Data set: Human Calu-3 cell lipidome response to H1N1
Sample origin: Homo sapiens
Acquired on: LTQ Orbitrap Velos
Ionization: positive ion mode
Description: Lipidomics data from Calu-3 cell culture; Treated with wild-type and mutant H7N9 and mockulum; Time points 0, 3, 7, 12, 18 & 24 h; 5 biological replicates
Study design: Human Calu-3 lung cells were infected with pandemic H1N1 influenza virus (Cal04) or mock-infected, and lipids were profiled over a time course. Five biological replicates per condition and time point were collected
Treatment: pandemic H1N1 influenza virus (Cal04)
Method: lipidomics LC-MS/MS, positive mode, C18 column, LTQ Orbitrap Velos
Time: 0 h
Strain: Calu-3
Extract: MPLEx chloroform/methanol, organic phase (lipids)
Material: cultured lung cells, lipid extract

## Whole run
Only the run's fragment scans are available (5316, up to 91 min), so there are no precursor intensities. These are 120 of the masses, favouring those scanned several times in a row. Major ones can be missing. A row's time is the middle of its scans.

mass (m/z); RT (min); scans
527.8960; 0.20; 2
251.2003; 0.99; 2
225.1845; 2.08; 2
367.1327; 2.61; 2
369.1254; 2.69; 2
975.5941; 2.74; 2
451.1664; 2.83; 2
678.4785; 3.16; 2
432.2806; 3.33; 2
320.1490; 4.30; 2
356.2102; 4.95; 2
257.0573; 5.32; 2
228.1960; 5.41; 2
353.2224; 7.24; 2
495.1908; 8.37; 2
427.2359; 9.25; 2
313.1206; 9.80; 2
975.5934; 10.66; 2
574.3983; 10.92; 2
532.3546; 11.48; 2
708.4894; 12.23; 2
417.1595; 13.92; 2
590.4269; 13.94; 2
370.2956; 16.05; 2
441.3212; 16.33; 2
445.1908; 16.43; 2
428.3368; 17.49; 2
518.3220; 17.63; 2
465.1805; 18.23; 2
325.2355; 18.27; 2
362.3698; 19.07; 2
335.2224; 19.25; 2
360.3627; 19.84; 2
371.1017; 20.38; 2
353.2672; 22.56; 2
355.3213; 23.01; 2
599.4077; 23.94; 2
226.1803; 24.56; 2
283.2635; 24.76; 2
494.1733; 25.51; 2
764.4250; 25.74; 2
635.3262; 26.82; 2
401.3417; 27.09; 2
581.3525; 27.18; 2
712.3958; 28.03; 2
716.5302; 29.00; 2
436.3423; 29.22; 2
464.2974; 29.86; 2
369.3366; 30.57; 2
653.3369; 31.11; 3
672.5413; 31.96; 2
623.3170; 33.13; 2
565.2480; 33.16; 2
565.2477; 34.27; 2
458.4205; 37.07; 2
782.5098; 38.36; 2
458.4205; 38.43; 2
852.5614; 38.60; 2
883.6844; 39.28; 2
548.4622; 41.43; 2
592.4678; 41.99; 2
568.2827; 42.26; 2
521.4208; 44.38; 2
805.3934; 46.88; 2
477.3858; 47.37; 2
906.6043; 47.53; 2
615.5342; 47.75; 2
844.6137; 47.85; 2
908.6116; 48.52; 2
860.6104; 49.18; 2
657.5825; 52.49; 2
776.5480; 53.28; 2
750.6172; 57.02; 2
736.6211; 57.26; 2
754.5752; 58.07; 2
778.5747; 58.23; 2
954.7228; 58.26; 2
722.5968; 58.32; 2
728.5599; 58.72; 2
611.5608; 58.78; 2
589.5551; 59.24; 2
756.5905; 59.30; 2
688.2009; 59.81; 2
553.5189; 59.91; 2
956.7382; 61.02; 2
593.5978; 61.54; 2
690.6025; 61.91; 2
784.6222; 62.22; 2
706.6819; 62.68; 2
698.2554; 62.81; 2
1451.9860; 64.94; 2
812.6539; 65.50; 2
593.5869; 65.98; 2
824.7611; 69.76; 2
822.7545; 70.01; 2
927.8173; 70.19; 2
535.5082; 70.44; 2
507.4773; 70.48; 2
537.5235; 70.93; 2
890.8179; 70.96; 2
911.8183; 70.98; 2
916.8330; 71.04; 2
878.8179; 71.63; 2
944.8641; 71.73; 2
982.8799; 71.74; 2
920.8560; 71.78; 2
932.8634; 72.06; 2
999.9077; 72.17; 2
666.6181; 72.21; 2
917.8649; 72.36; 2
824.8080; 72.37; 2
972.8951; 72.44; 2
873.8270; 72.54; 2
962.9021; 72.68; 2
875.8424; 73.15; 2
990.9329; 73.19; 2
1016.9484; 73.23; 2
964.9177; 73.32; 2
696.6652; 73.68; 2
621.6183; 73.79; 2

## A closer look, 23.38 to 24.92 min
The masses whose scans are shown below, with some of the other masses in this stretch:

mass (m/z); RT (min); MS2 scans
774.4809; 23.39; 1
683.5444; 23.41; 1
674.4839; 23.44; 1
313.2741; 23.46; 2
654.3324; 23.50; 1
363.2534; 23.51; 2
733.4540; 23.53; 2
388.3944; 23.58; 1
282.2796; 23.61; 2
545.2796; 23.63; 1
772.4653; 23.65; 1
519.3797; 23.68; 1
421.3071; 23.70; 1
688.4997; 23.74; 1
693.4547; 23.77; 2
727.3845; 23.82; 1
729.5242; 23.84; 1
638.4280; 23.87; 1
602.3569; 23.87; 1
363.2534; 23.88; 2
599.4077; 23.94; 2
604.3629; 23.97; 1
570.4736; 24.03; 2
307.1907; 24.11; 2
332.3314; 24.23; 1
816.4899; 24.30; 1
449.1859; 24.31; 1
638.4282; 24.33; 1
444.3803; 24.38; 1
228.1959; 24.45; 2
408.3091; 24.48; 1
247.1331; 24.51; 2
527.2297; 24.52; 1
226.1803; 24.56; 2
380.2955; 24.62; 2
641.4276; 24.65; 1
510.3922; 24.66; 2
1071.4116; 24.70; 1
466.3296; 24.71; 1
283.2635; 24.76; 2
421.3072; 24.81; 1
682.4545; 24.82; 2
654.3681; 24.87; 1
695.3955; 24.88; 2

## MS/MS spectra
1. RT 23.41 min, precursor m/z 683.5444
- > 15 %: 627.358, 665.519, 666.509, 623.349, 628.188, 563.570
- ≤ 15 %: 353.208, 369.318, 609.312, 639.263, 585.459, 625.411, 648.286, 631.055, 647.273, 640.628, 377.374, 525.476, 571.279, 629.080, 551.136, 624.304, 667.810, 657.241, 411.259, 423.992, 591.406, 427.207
Likely siloxane background ion. A better scan would help confirm this.

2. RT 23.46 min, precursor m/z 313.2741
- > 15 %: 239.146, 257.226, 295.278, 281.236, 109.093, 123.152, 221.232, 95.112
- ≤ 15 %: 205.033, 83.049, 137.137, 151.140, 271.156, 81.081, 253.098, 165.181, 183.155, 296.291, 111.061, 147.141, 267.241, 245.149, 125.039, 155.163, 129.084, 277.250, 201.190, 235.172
Tentative composition C19H37O3+.

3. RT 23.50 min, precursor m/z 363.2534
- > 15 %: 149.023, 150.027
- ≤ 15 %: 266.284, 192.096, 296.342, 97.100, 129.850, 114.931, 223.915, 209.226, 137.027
Likely Diheptyl phthalate, CCCCCCCOC(=O)c1ccccc1C(=O)OCCCCCCC or a close isomer (C22H34O4, [M+H]+).
Annotated peaks: 97.100 = C7H13+; 149.023 = C8H5O3+; 209.226 = C15H29+ (loss of C7H6O4)
Chance of each structure for C22H34O4 [M+H]+: Diheptyl phthalate, CCCCCCCOC(=O)c1ccccc1C(=O)OCCCCCCC 29%; Diisoheptyl phthalate, CC(C)CCCCOC(=O)c1ccccc1C(=O)OCCCCC(C)C 4%; 2-O-nonyl 1-O-pentyl benzene-1,2-dicarboxylate, CCCCCCCCCOC(=O)c1ccccc1C(=O)OCCCCC 4%; 2-tetradecoxycarbonylbenzoic acid, CCCCCCCCCCCCCCOC(=O)c1ccccc1C(=O)O 3%; none of these 60%

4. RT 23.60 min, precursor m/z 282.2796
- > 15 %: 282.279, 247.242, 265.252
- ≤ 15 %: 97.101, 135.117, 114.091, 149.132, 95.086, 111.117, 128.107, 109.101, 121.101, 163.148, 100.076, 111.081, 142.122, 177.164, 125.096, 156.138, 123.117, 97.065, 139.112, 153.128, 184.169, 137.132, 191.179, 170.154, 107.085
Tentatively the lipid FA 18:1 amide (C18H35NO, [M+H]+).
Annotated peaks: 95.086 = C7H11+ (loss of C11H25NO); 97.065 = C6H9O+ (loss of C12H27N); 97.101 = C7H13+ (loss of C11H23NO); 100.076 = C5H10NO+ (loss of C13H26); 107.085 = C8H11+; 109.101 = C8H13+ (loss of C10H23NO); 111.081 = C7H11O+ (loss of C11H25N); 111.117 = C8H15+ (loss of C10H21NO); 114.091 = C6H12NO+ (loss of C12H24); 121.101 = C9H13+; 123.117 = C9H15+ (loss of C9H21NO); 125.096 = C8H13O+ (loss of C10H23N); 128.107 = C7H14NO+ (loss of C11H22); 135.117 = C10H15+; 137.132 = C10H17+ (loss of C8H19NO); 139.112 = C9H15O+ (loss of C9H21N); 142.122 = C8H16NO+ (loss of C10H20); 149.132 = C11H17+; 153.128 = C10H17O+ (loss of C8H19N); 156.138 = C9H18NO+ (loss of C9H18); 170.154 = C10H20NO+ (loss of C8H16); 184.169 = C11H22NO+ (loss of C7H14); 247.242 = C18H31+ (loss of H2O + NH3); 265.252 = C18H33O+ (loss of NH3); 282.279 = precursor

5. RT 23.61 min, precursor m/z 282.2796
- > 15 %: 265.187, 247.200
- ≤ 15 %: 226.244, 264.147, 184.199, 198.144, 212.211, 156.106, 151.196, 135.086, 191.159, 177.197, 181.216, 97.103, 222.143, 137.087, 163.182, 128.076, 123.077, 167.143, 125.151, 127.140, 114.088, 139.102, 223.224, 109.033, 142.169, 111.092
Composition C18H36NO+; not identified further. A better scan would help confirm this. Much of the strong signal is not assigned to this ion.

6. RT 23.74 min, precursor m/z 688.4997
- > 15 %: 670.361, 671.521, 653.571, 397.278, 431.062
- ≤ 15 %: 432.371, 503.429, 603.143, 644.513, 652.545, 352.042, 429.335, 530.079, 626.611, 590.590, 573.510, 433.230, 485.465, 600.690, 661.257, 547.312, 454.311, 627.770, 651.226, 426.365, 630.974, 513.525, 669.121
Composition C37H70NO10+; not identified further. This ion alone may not settle the call.

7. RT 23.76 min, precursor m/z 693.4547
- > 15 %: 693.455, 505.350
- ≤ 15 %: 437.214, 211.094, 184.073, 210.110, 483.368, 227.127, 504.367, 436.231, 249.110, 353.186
Tentative composition C37H66NaO10+.
Annotated peaks: 211.094 = C9H16NaO4+; 227.127 = C12H19O4+; 249.110 = C12H18NaO4+; 437.214 = C21H34NaO8+; 483.368 = C28H51O6+; 505.350 = C28H50NaO6+ (loss of C9H16O4); 693.455 = precursor

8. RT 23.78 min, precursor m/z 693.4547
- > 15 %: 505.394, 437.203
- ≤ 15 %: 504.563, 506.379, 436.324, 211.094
Composition C37H66NaO10+; not identified further. A better scan would help confirm this.

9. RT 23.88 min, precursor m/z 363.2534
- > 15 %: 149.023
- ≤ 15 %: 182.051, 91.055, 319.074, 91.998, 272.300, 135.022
[M+H]+ of C22H34O4; a weak lead is Diheptyl phthalate, CCCCCCCOC(=O)c1ccccc1C(=O)OCCCCCCC or something close to it. Likely class: Benzene and substituted derivatives.
Annotated peaks: 149.023 = C8H5O3+
Chance of each structure for C22H34O4 [M+H]+: Diheptyl phthalate, CCCCCCCOC(=O)c1ccccc1C(=O)OCCCCCCC 30%; Diisoheptyl phthalate, CC(C)CCCCOC(=O)c1ccccc1C(=O)OCCCCC(C)C 8%; none of these 62%

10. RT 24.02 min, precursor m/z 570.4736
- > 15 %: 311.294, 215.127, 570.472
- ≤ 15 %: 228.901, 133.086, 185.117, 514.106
The ion is best explained as C33H64NO6+.
Annotated peaks: 215.127 = C11H19O4+; 311.294 = C20H39O2+; 570.472 = precursor

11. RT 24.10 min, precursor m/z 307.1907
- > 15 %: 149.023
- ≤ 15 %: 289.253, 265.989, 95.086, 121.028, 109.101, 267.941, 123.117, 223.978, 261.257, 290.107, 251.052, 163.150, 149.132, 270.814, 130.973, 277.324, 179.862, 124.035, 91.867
Tentative composition C18H27O4+. The call may need more than this one scan.
Annotated peaks: 95.086 = C7H11+; 109.101 = C8H13+ (loss of C10H14O4); 121.028 = C7H5O2+ (loss of C11H22O2); 123.117 = C9H15+ (loss of C9H12O4); 149.023 = C8H5O3+ (loss of C10H22O)

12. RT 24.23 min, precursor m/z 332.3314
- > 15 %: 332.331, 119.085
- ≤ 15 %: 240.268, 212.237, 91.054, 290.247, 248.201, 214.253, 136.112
Composition C23H42N+; not identified further.
Annotated peaks: 91.054 = C7H7+; 119.085 = C9H11+; 212.237 = C14H30N+ (loss of C9H12); 240.268 = C16H34N+ (loss of C7H8); 332.331 = precursor

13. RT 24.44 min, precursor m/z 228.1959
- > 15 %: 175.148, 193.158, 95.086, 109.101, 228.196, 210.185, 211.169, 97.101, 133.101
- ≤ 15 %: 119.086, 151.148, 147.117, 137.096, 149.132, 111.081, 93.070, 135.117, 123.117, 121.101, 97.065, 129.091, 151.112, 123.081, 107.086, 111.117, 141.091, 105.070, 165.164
Composition C13H26NO2+; not identified further.
Annotated peaks: 93.070 = C7H9+; 95.086 = C7H11+ (loss of C6H15NO2); 97.065 = C6H9O+ (loss of C7H17NO); 97.101 = C7H13+ (loss of C6H13NO2); 107.086 = C8H11+; 109.101 = C8H13+ (loss of C5H13NO2); 111.081 = C7H11O+ (loss of C6H15NO); 111.117 = C8H15+ (loss of C5H11NO2); 119.086 = C9H11+; 121.101 = C9H13+; 123.081 = C8H11O+; 123.117 = C9H15+ (loss of C4H11NO2); 129.091 = C7H13O2+ (loss of C6H13N); 133.101 = C10H13+; 135.117 = C10H15+; 147.117 = C11H15+; 149.132 = C11H17+; 151.112 = C10H15O+; 151.148 = C11H19+ (loss of C2H7NO2); 175.148 = C13H19+ (loss of 2 H2O + NH3); 193.158 = C13H21O+ (loss of H2O + NH3); 210.185 = C13H24NO+ (loss of H2O); 211.169 = C13H23O2+ (loss of NH3); 228.196 = precursor

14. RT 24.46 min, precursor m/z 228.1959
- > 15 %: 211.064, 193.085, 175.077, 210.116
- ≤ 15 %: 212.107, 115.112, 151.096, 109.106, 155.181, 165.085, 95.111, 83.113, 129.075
Composition C13H26NO2+; not identified further. A better scan would help confirm this. Much of the strong signal is not assigned to this ion.

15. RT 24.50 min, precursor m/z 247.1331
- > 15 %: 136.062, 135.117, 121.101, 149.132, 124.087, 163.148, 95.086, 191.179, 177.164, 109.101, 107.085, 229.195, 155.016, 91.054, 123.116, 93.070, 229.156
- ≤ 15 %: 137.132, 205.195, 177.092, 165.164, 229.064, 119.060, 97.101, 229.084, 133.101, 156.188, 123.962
Tentative composition C15H19O3+.
Annotated peaks: 91.054 = C7H7+ (loss of C8H12O3); 93.070 = C7H9+ (loss of C8H10O3); 95.086 = C7H11+ (loss of C8H8O3); 97.101 = C7H13+ (loss of C8H6O3); 107.085 = C8H11+ (loss of C7H8O3); 109.101 = C8H13+ (loss of C7H6O3); 121.101 = C9H13+ (loss of C6H6O3); 123.116 = C9H15+ (loss of C6H4O3); 133.101 = C10H13+ (loss of C5H6O3); 135.117 = C10H15+ (loss of C5H4O3); 149.132 = C11H17+ (loss of C4H2O3); 163.148 = C12H19+ (loss of C3O3); 177.092 = C11H13O2+ (loss of C4H6O)

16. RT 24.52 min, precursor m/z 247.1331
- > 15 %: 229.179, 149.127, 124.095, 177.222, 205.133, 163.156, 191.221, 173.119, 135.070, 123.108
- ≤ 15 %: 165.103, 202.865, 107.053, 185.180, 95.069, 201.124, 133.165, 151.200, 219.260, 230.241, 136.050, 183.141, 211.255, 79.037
Tentative composition C15H19O3+. A better scan would help confirm this. Much of the strong signal is not assigned to this ion.

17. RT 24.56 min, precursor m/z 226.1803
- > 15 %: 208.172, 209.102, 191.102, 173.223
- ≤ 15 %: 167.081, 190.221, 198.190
Tentative composition C13H24NO2+. Much of the strong signal is not assigned to this ion.

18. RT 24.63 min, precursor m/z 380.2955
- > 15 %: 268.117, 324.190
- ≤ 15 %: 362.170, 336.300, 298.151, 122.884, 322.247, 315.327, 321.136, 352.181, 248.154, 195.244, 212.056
Composition C26H38NO+; not identified further. A better scan would help confirm this.

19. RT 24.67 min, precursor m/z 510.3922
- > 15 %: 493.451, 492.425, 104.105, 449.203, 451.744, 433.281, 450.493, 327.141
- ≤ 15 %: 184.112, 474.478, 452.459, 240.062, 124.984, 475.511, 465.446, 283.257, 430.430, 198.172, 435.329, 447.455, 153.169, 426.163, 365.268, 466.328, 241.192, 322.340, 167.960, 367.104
Tentative composition C26H57NO6P+.

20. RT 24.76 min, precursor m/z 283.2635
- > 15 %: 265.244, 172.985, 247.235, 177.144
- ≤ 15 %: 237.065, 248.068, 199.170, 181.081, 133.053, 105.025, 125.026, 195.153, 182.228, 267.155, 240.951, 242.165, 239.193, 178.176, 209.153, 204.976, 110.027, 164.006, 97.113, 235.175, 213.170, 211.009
Tentative composition C18H35O2+.

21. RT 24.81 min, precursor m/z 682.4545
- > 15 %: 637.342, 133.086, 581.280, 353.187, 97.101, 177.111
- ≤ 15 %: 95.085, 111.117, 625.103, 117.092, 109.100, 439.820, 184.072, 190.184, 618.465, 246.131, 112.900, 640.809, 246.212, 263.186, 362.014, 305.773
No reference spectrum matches. No confident formula. Low-mass fragments fit 133.086 C6H13O3+, 117.092 C6H13O2+, 111.117 C8H15+, 97.101 C7H13+, 95.085 C7H11+. Possible markers: 133.086 (polyethylene glycol unit).

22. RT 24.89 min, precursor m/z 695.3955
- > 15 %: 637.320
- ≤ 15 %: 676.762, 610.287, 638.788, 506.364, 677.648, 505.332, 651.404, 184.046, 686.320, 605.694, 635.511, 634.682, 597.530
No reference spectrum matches. Ranked ion formulas (unconfirmed): C32H59N2O14+, score 0.08.

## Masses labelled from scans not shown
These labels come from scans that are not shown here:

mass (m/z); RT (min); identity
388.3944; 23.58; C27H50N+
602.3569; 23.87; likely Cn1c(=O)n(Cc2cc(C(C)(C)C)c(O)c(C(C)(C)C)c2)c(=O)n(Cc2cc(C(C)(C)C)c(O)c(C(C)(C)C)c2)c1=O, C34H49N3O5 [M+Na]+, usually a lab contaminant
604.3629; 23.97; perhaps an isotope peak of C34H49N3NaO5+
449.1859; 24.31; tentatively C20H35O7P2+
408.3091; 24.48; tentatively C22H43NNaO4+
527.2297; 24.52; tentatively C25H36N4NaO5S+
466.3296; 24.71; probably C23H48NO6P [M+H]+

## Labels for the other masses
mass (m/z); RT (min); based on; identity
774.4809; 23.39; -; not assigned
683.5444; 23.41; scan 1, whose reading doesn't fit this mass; not assigned
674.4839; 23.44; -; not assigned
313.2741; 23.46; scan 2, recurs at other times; tentatively C19H37O3+ (perhaps background, or a peak's tail)
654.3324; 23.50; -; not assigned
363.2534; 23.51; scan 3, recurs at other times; likely Diheptyl phthalate or an isomer, C22H34O4 [M+H]+, usually a lab contaminant (perhaps background, or a peak's tail)
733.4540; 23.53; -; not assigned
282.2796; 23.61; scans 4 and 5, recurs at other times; tentatively FA 18:1 amide, C18H35NO [M+H]+, usually a lab contaminant (perhaps background, or a peak's tail)
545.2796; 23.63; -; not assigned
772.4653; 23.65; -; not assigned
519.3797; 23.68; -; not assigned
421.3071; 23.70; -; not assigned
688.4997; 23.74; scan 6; probably C37H70NO10+
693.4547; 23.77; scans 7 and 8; tentatively C37H66NaO10+
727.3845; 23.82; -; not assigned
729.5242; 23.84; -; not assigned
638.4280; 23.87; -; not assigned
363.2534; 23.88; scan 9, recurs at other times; tentatively Diheptyl phthalate or an isomer, C22H34O4 [M+H]+, usually a lab contaminant (perhaps background, or a peak's tail)
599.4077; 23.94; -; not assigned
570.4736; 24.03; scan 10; C33H64NO6+
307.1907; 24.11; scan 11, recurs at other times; tentatively C18H27O4+ (perhaps background, or a peak's tail)
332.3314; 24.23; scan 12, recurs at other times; C23H42N+ (perhaps background, or a peak's tail)
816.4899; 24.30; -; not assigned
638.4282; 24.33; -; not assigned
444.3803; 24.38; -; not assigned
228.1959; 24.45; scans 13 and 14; C13H26NO2+
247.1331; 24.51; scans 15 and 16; tentatively C15H19O3+
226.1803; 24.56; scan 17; tentatively C13H24NO2+ (the spectrum may be mixed)
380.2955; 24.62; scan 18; probably C26H38NO+
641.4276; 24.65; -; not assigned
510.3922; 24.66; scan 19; tentatively C26H57NO6P+
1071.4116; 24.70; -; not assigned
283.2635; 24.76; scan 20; tentatively C18H35O2+
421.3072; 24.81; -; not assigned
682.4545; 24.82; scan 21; not assigned
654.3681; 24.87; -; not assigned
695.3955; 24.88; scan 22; not assigned